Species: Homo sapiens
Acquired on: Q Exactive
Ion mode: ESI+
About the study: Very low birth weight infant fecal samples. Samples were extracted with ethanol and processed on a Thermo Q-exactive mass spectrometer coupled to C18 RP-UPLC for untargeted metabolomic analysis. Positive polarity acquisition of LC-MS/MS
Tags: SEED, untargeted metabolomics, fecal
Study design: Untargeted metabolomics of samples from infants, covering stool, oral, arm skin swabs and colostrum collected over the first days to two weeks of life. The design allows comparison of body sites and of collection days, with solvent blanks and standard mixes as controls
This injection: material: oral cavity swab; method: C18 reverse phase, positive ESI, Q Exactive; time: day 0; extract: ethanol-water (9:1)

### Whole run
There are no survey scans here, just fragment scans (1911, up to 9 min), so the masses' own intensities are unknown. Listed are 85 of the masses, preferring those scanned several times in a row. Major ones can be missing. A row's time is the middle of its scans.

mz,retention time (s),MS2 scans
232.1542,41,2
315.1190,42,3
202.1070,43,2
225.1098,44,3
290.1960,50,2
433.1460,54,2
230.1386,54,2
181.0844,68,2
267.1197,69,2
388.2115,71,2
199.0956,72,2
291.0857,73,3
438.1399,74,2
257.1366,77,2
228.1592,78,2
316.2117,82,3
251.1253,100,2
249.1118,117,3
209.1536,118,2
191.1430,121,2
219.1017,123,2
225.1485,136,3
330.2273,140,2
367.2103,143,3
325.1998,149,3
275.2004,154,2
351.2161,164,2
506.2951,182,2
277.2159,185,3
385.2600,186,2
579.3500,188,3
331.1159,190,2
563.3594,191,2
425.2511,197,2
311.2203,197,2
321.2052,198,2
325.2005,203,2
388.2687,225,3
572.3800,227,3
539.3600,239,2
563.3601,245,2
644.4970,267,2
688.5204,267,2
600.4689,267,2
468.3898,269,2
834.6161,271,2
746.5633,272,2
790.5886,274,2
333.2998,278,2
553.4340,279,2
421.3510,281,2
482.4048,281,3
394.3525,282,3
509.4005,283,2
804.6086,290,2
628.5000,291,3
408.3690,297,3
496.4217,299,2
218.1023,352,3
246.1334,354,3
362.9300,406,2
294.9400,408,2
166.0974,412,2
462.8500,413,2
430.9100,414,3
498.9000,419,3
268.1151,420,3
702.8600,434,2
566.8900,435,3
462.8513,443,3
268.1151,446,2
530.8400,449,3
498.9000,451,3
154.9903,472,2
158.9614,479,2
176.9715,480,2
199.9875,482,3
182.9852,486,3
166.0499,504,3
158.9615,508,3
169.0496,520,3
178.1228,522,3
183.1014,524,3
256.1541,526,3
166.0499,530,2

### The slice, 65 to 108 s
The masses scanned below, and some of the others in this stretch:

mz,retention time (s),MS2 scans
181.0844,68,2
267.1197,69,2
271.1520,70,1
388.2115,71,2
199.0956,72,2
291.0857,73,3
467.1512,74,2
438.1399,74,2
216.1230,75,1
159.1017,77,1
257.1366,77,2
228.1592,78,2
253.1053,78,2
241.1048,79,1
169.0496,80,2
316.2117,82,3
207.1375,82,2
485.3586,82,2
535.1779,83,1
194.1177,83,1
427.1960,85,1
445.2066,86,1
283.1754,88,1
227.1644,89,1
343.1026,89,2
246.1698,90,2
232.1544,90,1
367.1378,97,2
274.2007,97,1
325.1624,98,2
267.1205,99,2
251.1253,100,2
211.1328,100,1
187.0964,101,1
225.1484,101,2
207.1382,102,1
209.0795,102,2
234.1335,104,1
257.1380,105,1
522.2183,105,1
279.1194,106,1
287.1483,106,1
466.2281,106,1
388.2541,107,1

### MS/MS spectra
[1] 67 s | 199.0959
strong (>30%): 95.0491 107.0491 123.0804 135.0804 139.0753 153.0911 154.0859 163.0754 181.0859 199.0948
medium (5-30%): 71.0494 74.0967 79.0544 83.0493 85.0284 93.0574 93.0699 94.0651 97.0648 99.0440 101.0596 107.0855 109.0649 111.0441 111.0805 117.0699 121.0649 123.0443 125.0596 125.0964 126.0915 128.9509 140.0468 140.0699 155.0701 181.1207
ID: Ion C10H15O4+, likely [M+H]+ of C10H14O4; structure open.
Peak assignments:
  71.0494: C4H7O+
  79.0544: C6H7+
  83.0493: C5H7O+
  85.0284: C4H5O2+
  93.0699: C7H9+
  95.0491: C6H7O+
  97.0648: C6H9O+
  99.0440: C5H7O2+
  101.0596: C5H9O2+ (C5H6O2 lost)
  107.0491: C7H7O+ (C3H8O3 lost)
  107.0855: C8H11+ (C2H4O4 lost)
  109.0649: C7H9O+ (C3H6O3 lost)
  111.0441: C6H7O2+ (C4H8O2 lost)
  111.0805: C7H11O+ (C3H4O3 lost)
  117.0699: C9H9+
  121.0649: C8H9O+ (C2H6O3 lost)
  123.0443: C7H7O2+ (C3H8O2 lost)
  125.0596: C7H9O2+ (C3H6O2 lost)
  139.0753: C8H11O2+ (C2H4O2 lost)
  140.0468: C7H8O3+•
  153.0911: C9H13O2+ (CH2O2 lost)
  155.0701: C8H11O3+ (C2H4O lost)
  163.0754: C10H11O2+ (2 H2O lost)
  181.0859: C10H13O3+ (H2O lost)
  199.0948: C10H15O4+ precursor

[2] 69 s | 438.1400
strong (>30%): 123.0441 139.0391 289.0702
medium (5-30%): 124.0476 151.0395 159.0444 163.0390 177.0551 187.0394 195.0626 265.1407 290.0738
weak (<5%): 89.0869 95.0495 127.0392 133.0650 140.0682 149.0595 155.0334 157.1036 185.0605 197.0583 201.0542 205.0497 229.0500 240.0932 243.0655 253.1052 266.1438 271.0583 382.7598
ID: Ion C20H24NO10+, likely [M+NH4]+ of C20H20O10; structure open.
Peak assignments:
  123.0441: C7H7O2+
  139.0391: C7H7O3+
  151.0395: C8H7O3+
  159.0444: C10H7O2+
  163.0390: C9H7O3+
  177.0551: C10H9O3+
  187.0394: C11H7O3+
  289.0702: C15H13O6+

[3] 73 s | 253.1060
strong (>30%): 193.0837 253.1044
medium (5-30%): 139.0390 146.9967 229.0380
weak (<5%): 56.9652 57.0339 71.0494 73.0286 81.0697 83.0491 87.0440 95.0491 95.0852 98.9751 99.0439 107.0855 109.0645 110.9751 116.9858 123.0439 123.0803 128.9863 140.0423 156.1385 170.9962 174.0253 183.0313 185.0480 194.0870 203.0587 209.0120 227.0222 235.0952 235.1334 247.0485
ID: Ion C11H18NaO5+, likely [M+Na]+ of C11H18O5; structure open.
Peak assignments:
  57.0339: C3H5O+
  71.0494: C4H7O+
  73.0286: C3H5O2+
  83.0491: C5H7O+
  87.0440: C4H7O2+
  95.0491: C6H7O+
  95.0852: C7H11+
  99.0439: C5H7O2+
  107.0855: C8H11+
  109.0645: C7H9O+
  123.0439: C7H7O2+
  139.0390: C7H7O3+
  193.0837: C9H14NaO3+ (C2H4O2 lost)
  235.0952: C11H16NaO4+ (H2O lost)
  253.1044: C11H18NaO5+ precursor

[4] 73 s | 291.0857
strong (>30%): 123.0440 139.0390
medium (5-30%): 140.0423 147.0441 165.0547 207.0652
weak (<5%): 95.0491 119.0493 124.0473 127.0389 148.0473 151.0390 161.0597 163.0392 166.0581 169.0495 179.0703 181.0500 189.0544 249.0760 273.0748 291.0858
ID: Putatively epicatechin (C15H14O6, [M+H]+): Oc1cc(O)c2c(c1)OC(c1ccc(O)c(O)c1)C(O)C2 The spectrum does not separate it from 3`,4,4`,5,7-Pentahydroxyflavan (Oc1cc(O)c2c(c1)OC(c1ccc(O)c(O)c1)CC2O). Belongs to Phenylpropanoids and polyketides > Flavonoids.
Peak assignments:
  95.0491: C6H7O+
  119.0493: C8H7O+
  123.0440: C7H7O2+
  127.0389: C6H7O3+
  139.0390: C7H7O3+
  147.0441: C9H7O2+
  151.0390: C8H7O3+
  161.0597: C10H9O2+
  163.0392: C9H7O3+
  165.0547: C9H9O3+
  169.0495: C8H9O4+
  179.0703: C10H11O3+
  181.0500: C9H9O4+
  189.0544: C11H9O3+
  207.0652: C11H11O4+ (C4H4O2 lost)
  291.0858: C15H15O6+ precursor

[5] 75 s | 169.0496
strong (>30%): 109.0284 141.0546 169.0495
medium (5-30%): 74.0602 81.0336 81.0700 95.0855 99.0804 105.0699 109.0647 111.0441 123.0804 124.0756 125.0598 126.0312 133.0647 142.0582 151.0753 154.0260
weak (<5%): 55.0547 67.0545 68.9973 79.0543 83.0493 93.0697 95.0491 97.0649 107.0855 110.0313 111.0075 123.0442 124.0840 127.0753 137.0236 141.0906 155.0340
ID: Ion C8H9O4+, likely [M+H]+ of C8H8O4; structure open.
Candidates for C8H8O4 [M+H]+, with the chance of each:
  2,6-Dimethoxyquinone, COC1=CC(=O)C=C(OC)C1=O: 0.18
  2,5-Dimethoxy-1,4-benzoquinone, COC1=CC(=O)C(OC)=CC1=O: 0.14
  4,5-dimethoxycyclohexa-3,5-diene-1,2-dione, COC1=CC(=O)C(=O)C=C1OC: 0.05
  3,5-dimethoxycyclohexa-3,5-diene-1,2-dione, COC1=CC(=O)C(=O)C(OC)=C1: 0.04
  none of these: 0.59
Peak assignments:
  79.0543: C6H7+ (C2H2O4 lost)
  81.0336: C5H5O+ (C3H4O3 lost)
  81.0700: C6H9+ (C2O4 lost)
  109.0284: C6H5O2+ (C2H4O2 lost)
  111.0441: C6H7O2+ (C2H2O2 lost)
  125.0598: C7H9O2+ (CO2 lost)
  126.0312: C6H6O3+•
  141.0546: C7H9O3+ (CO lost)
  155.0340: C7H7O4+ (CH2 lost)
  169.0495: C8H9O4+ precursor

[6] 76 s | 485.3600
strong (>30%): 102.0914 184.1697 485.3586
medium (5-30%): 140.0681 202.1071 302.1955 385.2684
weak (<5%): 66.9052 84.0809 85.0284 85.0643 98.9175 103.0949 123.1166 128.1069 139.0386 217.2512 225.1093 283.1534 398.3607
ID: Ion C26H49N2O6+, likely [M+H]+ of C26H48N2O6; structure open.
Candidates for C26H48N2O6 [M+H]+, with the chance of each:
  CC1(C)CC(OC(=O)CCC(=O)OC2CC(C)(C)N(CCO)C(C)(C)C2)CC(C)(C)N1CCO: 0.49
  CCON1C(C)(C)CC(OC(=O)CCC(=O)OC2CC(C)(C)N(OCC)C(C)(C)C2)CC1(C)C: 0.05
  none of these: 0.46
Peak assignments:
  84.0809: C5H10N+
  102.0914: C5H12NO+
  123.1166: C9H15+
  128.1069: C7H14NO+
  184.1697: C11H22NO+
  202.1071: C9H16NO4+
  302.1955: C15H28NO5+
  385.2684: C20H37N2O5+
  485.3586: C26H49N2O6+ precursor

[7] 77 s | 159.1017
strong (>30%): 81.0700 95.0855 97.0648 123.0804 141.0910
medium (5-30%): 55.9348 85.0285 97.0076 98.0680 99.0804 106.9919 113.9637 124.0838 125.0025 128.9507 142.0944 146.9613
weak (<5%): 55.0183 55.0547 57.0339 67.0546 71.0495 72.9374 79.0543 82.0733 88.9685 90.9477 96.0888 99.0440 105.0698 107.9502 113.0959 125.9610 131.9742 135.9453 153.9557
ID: Ion C8H15O3+, likely [M+H]+ of C8H14O3; structure open.
Peak assignments:
  81.0700: C6H9+ (C2H6O3 lost)
  85.0285: C4H5O2+ (C4H10O lost)
  95.0855: C7H11+ (CH2O2 + H2O lost)
  97.0648: C6H9O+ (C2H6O2 lost)
  99.0804: C6H11O+ (C2H4O2 lost)
  141.0910: C8H13O2+ (H2O lost)

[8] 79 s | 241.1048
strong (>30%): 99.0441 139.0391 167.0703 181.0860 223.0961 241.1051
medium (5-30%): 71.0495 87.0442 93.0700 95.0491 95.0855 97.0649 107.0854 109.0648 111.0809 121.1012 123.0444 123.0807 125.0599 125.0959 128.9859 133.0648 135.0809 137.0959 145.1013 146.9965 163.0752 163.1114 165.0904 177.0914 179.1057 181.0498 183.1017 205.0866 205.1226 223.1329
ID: Composition C10H18NaO5+; not identified further. This ion alone may not settle the call.
Peak assignments:
  71.0495: C4H7O+
  87.0442: C4H7O2+
  93.0700: C7H9+
  95.0491: C6H7O+
  95.0855: C7H11+
  97.0649: C6H9O+
  99.0441: C5H7O2+
  107.0854: C8H11+
  109.0648: C7H9O+
  111.0809: C7H11O+
  123.0444: C7H7O2+
  125.0599: C7H9O2+
  133.0648: C9H9O+
  137.0959: C9H13O+
  139.0391: C7H7O3+
  163.0752: C10H11O2+
  165.0904: C10H13O2+
  167.0703: C9H11O3+
  181.0860: C10H13O3+
  183.1017: C10H15O3+
  241.1051: C10H18NaO5+ precursor

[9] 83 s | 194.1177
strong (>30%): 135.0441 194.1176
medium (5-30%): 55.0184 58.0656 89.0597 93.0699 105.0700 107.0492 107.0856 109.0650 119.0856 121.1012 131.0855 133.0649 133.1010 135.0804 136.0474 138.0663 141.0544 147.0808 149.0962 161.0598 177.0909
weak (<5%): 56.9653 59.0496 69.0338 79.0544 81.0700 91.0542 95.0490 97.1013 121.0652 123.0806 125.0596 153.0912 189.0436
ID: Composition C11H16NO2+; not identified further.
Peak assignments:
  55.0184: C3H3O+
  59.0496: C3H7O+
  69.0338: C4H5O+
  79.0544: C6H7+
  81.0700: C6H9+
  91.0542: C7H7+
  93.0699: C7H9+
  95.0490: C6H7O+ (C5H9NO lost)
  97.1013: C7H13+ (C4H3NO2 lost)
  105.0700: C8H9+ (C3H7NO2 lost)
  107.0492: C7H7O+ (C4H9NO lost)
  107.0856: C8H11+ (C3H5NO2 lost)
  109.0650: C7H9O+ (C4H7NO lost)
  119.0856: C9H11+ (C2H5NO2 lost)
  121.0652: C8H9O+ (C3H7NO lost)
  125.0596: C7H9O2+ (C4H7N lost)
  131.0855: C10H11+ (CH5NO2 lost)
  133.0649: C9H9O+ (C2H7NO lost)
  133.1010: C10H13+ (CH3NO2 lost)
  135.0441: C8H7O2+ (C3H9N lost)
  147.0808: C10H11O+ (CH5NO lost)
  149.0962: C10H13O+ (CH3NO lost)
  153.0912: C9H13O2+ (C2H3N lost)
  177.0909: C11H13O2+ (NH3 lost)
  194.1176: C11H16NO2+ precursor

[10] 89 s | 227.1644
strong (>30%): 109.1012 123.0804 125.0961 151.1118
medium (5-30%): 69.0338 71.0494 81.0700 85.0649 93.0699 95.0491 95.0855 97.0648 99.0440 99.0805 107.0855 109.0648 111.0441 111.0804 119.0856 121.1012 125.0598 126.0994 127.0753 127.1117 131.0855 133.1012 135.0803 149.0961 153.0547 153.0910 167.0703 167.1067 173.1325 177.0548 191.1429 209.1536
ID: Ion C13H23O3+, likely [M+H]+ of C13H22O3; structure open.
Peak assignments:
  69.0338: C4H5O+
  71.0494: C4H7O+
  81.0700: C6H9+
  85.0649: C5H9O+
  93.0699: C7H9+
  95.0491: C6H7O+
  95.0855: C7H11+
  97.0648: C6H9O+
  99.0440: C5H7O2+
  99.0805: C6H11O+
  107.0855: C8H11+
  109.0648: C7H9O+
  109.1012: C8H13+
  111.0441: C6H7O2+
  111.0804: C7H11O+
  119.0856: C9H11+
  125.0598: C7H9O2+
  127.0753: C7H11O2+
  127.1117: C8H15O+
  131.0855: C10H11+
  133.1012: C10H13+
  149.0961: C10H13O+
  151.1118: C10H15O+ (C3H8O2 lost)
  153.0910: C9H13O2+ (C4H10O lost)
  167.1067: C10H15O2+ (C3H8O lost)
  173.1325: C13H17+ (3 H2O lost)
  191.1429: C13H19O+ (2 H2O lost)
  209.1536: C13H21O2+ (H2O lost)

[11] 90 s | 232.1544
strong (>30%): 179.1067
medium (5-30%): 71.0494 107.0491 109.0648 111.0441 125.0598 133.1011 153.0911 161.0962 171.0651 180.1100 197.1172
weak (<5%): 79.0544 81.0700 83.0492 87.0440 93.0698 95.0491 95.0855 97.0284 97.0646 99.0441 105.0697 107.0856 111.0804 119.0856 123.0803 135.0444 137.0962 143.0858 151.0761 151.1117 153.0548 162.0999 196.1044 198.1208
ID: Ion C11H22NO4+, likely [M+NH4]+ of C11H18O4; structure open.
Peak assignments:
  71.0494: C4H7O+
  81.0700: C6H9+
  107.0491: C7H7O+
  109.0648: C7H9O+
  111.0441: C6H7O2+
  125.0598: C7H9O2+
  133.1011: C10H13+
  137.0962: C9H13O+
  151.1117: C10H15O+
  153.0911: C9H13O2+
  161.0962: C11H13O+
  179.1067: C11H15O2+ (2 H2O + NH3 lost)
  197.1172: C11H17O3+ (H2O + NH3 lost)

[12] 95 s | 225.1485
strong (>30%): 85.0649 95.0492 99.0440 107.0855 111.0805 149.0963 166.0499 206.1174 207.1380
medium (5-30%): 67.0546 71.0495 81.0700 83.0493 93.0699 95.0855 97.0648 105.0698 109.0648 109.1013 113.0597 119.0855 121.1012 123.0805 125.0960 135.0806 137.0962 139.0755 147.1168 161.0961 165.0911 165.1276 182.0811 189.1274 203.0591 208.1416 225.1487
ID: Composition C13H21O3+; not identified further.
Peak assignments:
  67.0546: C5H7+
  71.0495: C4H7O+
  81.0700: C6H9+
  83.0493: C5H7O+
  85.0649: C5H9O+
  93.0699: C7H9+
  95.0492: C6H7O+
  95.0855: C7H11+
  97.0648: C6H9O+
  99.0440: C5H7O2+
  105.0698: C8H9+
  107.0855: C8H11+
  109.0648: C7H9O+
  109.1013: C8H13+
  111.0805: C7H11O+
  113.0597: C6H9O2+
  119.0855: C9H11+
  137.0962: C9H13O+ (C4H8O2 lost)
  139.0755: C8H11O2+ (C5H10O lost)
  147.1168: C11H15+ (C2H6O3 lost)
  149.0963: C10H13O+ (C3H8O2 lost)
  161.0961: C11H13O+
  165.0911: C10H13O2+ (C3H8O lost)
  165.1276: C11H17O+ (C2H4O2 lost)
  189.1274: C13H17O+ (2 H2O lost)
  207.1380: C13H19O2+ (H2O lost)
  225.1487: C13H21O3+ precursor

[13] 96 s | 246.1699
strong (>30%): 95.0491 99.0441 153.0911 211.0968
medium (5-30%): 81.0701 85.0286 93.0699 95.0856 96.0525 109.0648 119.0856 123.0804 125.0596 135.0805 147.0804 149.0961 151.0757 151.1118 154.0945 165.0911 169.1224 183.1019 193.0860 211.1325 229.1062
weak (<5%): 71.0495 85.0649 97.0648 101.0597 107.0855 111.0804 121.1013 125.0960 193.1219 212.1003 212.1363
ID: Ion C12H24NO4+, likely [M+NH4]+ of C12H20O4; structure open.
Peak assignments:
  71.0495: C4H7O+
  81.0701: C6H9+
  85.0286: C4H5O2+
  85.0649: C5H9O+
  93.0699: C7H9+
  95.0491: C6H7O+
  95.0856: C7H11+
  97.0648: C6H9O+
  99.0441: C5H7O2+
  107.0855: C8H11+
  109.0648: C7H9O+
  111.0804: C7H11O+
  119.0856: C9H11+
  125.0596: C7H9O2+
  147.0804: C10H11O+
  149.0961: C10H13O+
  151.0757: C9H11O2+
  151.1118: C10H15O+
  153.0911: C9H13O2+
  165.0911: C10H13O2+
  169.1224: C10H17O2+ (C2H7NO2 lost)
  183.1019: C10H15O3+
  211.1325: C12H19O3+ (H2O + NH3 lost)

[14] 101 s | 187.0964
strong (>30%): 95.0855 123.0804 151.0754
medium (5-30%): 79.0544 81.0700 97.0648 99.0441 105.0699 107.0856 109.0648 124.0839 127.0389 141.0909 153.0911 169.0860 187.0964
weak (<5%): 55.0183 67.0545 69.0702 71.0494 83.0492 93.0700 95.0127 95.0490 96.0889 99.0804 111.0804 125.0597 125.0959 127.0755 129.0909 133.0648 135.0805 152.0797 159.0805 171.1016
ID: Level 3: related to the [M+H]+ ion of Azelaic acid, O=C(O)CCCCCCCC(=O)O, with -H2 (-2.0157 Da). Likely C9H14O4, observed as [M+H]+. The link is tentative.
Peak assignments:
  55.0183: C3H3O+
  67.0545: C5H7+
  69.0702: C5H9+
  79.0544: C6H7+
  81.0700: C6H9+
  83.0492: C5H7O+
  93.0700: C7H9+ (C2H6O4 lost)
  95.0855: C7H11+ (C2H4O4 lost)
  99.0804: C6H11O+ (C3H4O3 lost)
  105.0699: C8H9+
  107.0856: C8H11+ (CH4O4 lost)
  109.0648: C7H9O+ (C2H6O3 lost)
  111.0804: C7H11O+ (C2H4O3 lost)
  133.0648: C9H9O+ (3 H2O lost)
  141.0909: C8H13O2+ (CH2O2 lost)
  151.0754: C9H11O2+ (2 H2O lost)
  169.0860: C9H13O3+ (H2O lost)
  187.0964: C9H15O4+ precursor

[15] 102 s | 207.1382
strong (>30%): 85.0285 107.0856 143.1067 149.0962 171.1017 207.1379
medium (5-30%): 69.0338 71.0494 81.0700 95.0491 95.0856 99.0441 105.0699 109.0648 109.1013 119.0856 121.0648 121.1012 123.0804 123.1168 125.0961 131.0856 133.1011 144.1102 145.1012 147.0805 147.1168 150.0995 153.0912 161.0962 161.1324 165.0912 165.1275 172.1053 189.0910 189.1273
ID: Composition C13H19O2+; not identified further.
Peak assignments:
  69.0338: C4H5O+
  71.0494: C4H7O+
  81.0700: C6H9+
  85.0285: C4H5O2+
  95.0491: C6H7O+
  95.0856: C7H11+
  99.0441: C5H7O2+
  105.0699: C8H9+
  107.0856: C8H11+
  109.0648: C7H9O+ (C6H10O lost)
  109.1013: C8H13+ (C5H6O2 lost)
  119.0856: C9H11+ (C4H8O2 lost)
  121.0648: C8H9O+ (C5H10O lost)
  123.1168: C9H15+ (C4H4O2 lost)
  131.0856: C10H11+ (C3H8O2 lost)
  133.1011: C10H13+ (C3H6O2 lost)
  143.1067: C8H15O2+ (C5H4 lost)
  145.1012: C11H13+ (C2H6O2 lost)
  147.0805: C10H11O+ (C3H8O lost)
  147.1168: C11H15+ (C2H4O2 lost)
  149.0962: C10H13O+ (C3H6O lost)
  153.0912: C9H13O2+ (C4H6 lost)
  161.0962: C11H13O+ (C2H6O lost)
  161.1324: C12H17+ (CH2O2 lost)
  165.0912: C10H13O2+ (C3H6 lost)
  165.1275: C11H17O+ (C2H2O lost)
  189.1273: C13H17O+ (H2O lost)
  207.1379: C13H19O2+ precursor

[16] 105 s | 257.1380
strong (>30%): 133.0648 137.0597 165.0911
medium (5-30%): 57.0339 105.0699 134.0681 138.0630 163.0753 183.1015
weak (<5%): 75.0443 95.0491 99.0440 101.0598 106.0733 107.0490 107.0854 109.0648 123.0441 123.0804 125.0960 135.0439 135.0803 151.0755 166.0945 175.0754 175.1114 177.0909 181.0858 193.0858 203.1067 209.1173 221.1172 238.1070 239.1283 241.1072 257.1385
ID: Tentatively 2-[4-(3-Hydroxypropyl)-2-methoxyphenoxy]-1,3-propanediol, COc1cc(CCCO)ccc1OC(CO)CO (C13H20O5, [M+H]+). Class: Phenol ethers.
Candidates for C13H20O5 [M+H]+, with the chance of each:
  2-[4-(3-Hydroxypropyl)-2-methoxyphenoxy]-1,3-propanediol, COc1cc(CCCO)ccc1OC(CO)CO: 0.64
  none of these: 0.36
Peak assignments:
  57.0339: C3H5O+
  99.0440: C5H7O2+
  105.0699: C8H9+
  133.0648: C9H9O+
  137.0597: C8H9O2+
  163.0753: C10H11O2+
  165.0911: C10H13O2+ (C3H8O3 lost)
  175.0754: C11H11O2+
  183.1015: C10H15O3+ (C3H6O2 lost)
  257.1385: C13H21O5+ precursor

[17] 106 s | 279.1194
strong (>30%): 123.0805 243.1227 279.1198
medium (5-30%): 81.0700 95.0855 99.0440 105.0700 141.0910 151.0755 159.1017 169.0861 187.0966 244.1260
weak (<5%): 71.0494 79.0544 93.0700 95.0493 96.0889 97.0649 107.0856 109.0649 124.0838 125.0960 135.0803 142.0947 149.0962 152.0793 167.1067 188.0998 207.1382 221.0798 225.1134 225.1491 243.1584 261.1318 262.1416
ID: Elutes with scan 16, and the two masses fit one molecule, C13H20O5, as [M+H]+ there and [M+Na]+ here. That would make the ion C13H20NaO5+.
Peak assignments:
  71.0494: C4H7O+
  79.0544: C6H7+
  81.0700: C6H9+
  93.0700: C7H9+
  95.0493: C6H7O+
  95.0855: C7H11+
  97.0649: C6H9O+
  99.0440: C5H7O2+
  105.0700: C8H9+
  107.0856: C8H11+
  109.0649: C7H9O+
  141.0910: C8H13O2+
  149.0962: C10H13O+
  151.0755: C9H11O2+
  159.1017: C8H15O3+
  167.1067: C10H15O2+
  169.0861: C9H13O3+
  187.0966: C9H15O4+ (C4H5NaO lost)
  243.1227: C12H19O5+ (CHNa lost)
  279.1198: C13H20NaO5+ precursor

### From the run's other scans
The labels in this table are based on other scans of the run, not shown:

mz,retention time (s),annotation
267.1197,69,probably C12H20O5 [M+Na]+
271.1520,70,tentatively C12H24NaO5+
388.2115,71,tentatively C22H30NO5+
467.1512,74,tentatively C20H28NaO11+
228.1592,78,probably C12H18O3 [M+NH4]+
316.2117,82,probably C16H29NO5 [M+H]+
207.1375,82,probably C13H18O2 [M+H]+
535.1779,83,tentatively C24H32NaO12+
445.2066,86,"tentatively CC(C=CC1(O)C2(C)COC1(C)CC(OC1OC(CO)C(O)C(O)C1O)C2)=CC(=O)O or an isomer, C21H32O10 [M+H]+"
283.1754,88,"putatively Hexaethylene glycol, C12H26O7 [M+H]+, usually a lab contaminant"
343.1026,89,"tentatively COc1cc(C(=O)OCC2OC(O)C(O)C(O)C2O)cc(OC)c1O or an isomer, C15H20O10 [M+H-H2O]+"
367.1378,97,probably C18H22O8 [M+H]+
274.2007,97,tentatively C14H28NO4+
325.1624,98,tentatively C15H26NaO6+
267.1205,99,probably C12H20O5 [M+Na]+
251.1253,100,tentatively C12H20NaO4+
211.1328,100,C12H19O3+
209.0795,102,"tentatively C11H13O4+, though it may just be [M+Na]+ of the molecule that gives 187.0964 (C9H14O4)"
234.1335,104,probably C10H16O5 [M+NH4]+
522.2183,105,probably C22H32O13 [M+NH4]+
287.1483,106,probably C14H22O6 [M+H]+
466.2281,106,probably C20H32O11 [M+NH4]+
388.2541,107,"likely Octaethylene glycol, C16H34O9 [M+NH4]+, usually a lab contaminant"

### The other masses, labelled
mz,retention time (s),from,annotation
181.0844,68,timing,probably [M+H-H2O]+ of the molecule that gives 199.0956 (C10H14O4)
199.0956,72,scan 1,probably C10H14O4 [M+H]+
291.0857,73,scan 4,"putatively epicatechin or an isomer, C15H14O6 [M+H]+"
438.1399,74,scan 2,probably C20H20O10 [M+NH4]+
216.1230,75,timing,probably [M+NH4]+ of the molecule that gives 199.0956 (C10H14O4)
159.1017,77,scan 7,probably C8H14O3 [M+H]+
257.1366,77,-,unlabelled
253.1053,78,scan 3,probably C11H18O5 [M+Na]+
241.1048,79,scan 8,probably C10H18NaO5+
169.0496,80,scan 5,probably C8H8O4 [M+H]+
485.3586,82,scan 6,probably C26H48N2O6 [M+H]+
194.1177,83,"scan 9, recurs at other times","C11H16NO2+ (perhaps background, or a peak's tail)"
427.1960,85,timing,probably [M+H-H2O]+ of the molecule that gives 445.2066 (C21H32O10)
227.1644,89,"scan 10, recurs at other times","probably C13H22O3 [M+H]+ (perhaps background, or a peak's tail)"
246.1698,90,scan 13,probably C12H20O4 [M+NH4]+
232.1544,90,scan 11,probably C11H18O4 [M+NH4]+
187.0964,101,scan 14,probably C9H14O4 [M+H]+
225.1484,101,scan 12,C13H21O3+
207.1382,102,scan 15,C13H19O2+
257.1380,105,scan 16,"tentatively 2-[4-(3-Hydroxypropyl)-2-methoxyphenoxy]-1,3-propanediol, C13H20O5 [M+H]+"
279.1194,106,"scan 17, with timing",probably [M+Na]+ of the molecule that gives 257.1380 (C13H20O5)

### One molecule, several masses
- At 72 s, 3 masses probably come from one molecule, C10H14O4: 199.0956 [M+H]+, 216.1230 [M+NH4]+ and 181.0844 [M+H-H2O]+.
- At 86 s, 2 masses probably come from one molecule, tentatively CC(C=CC1(O)C2(C)COC1(C)CC(OC1OC(CO)C(O)C(O)C1O)C2)=CC(=O)O or an isomer (C21H32O10): 445.2066 [M+H]+ and 427.1960 [M+H-H2O]+.
- At 105 s, 2 masses probably come from one molecule, tentatively 2-[4-(3-Hydroxypropyl)-2-methoxyphenoxy]-1,3-propanediol (C13H20O5): 257.1380 [M+H]+ and 279.1194 [M+Na]+.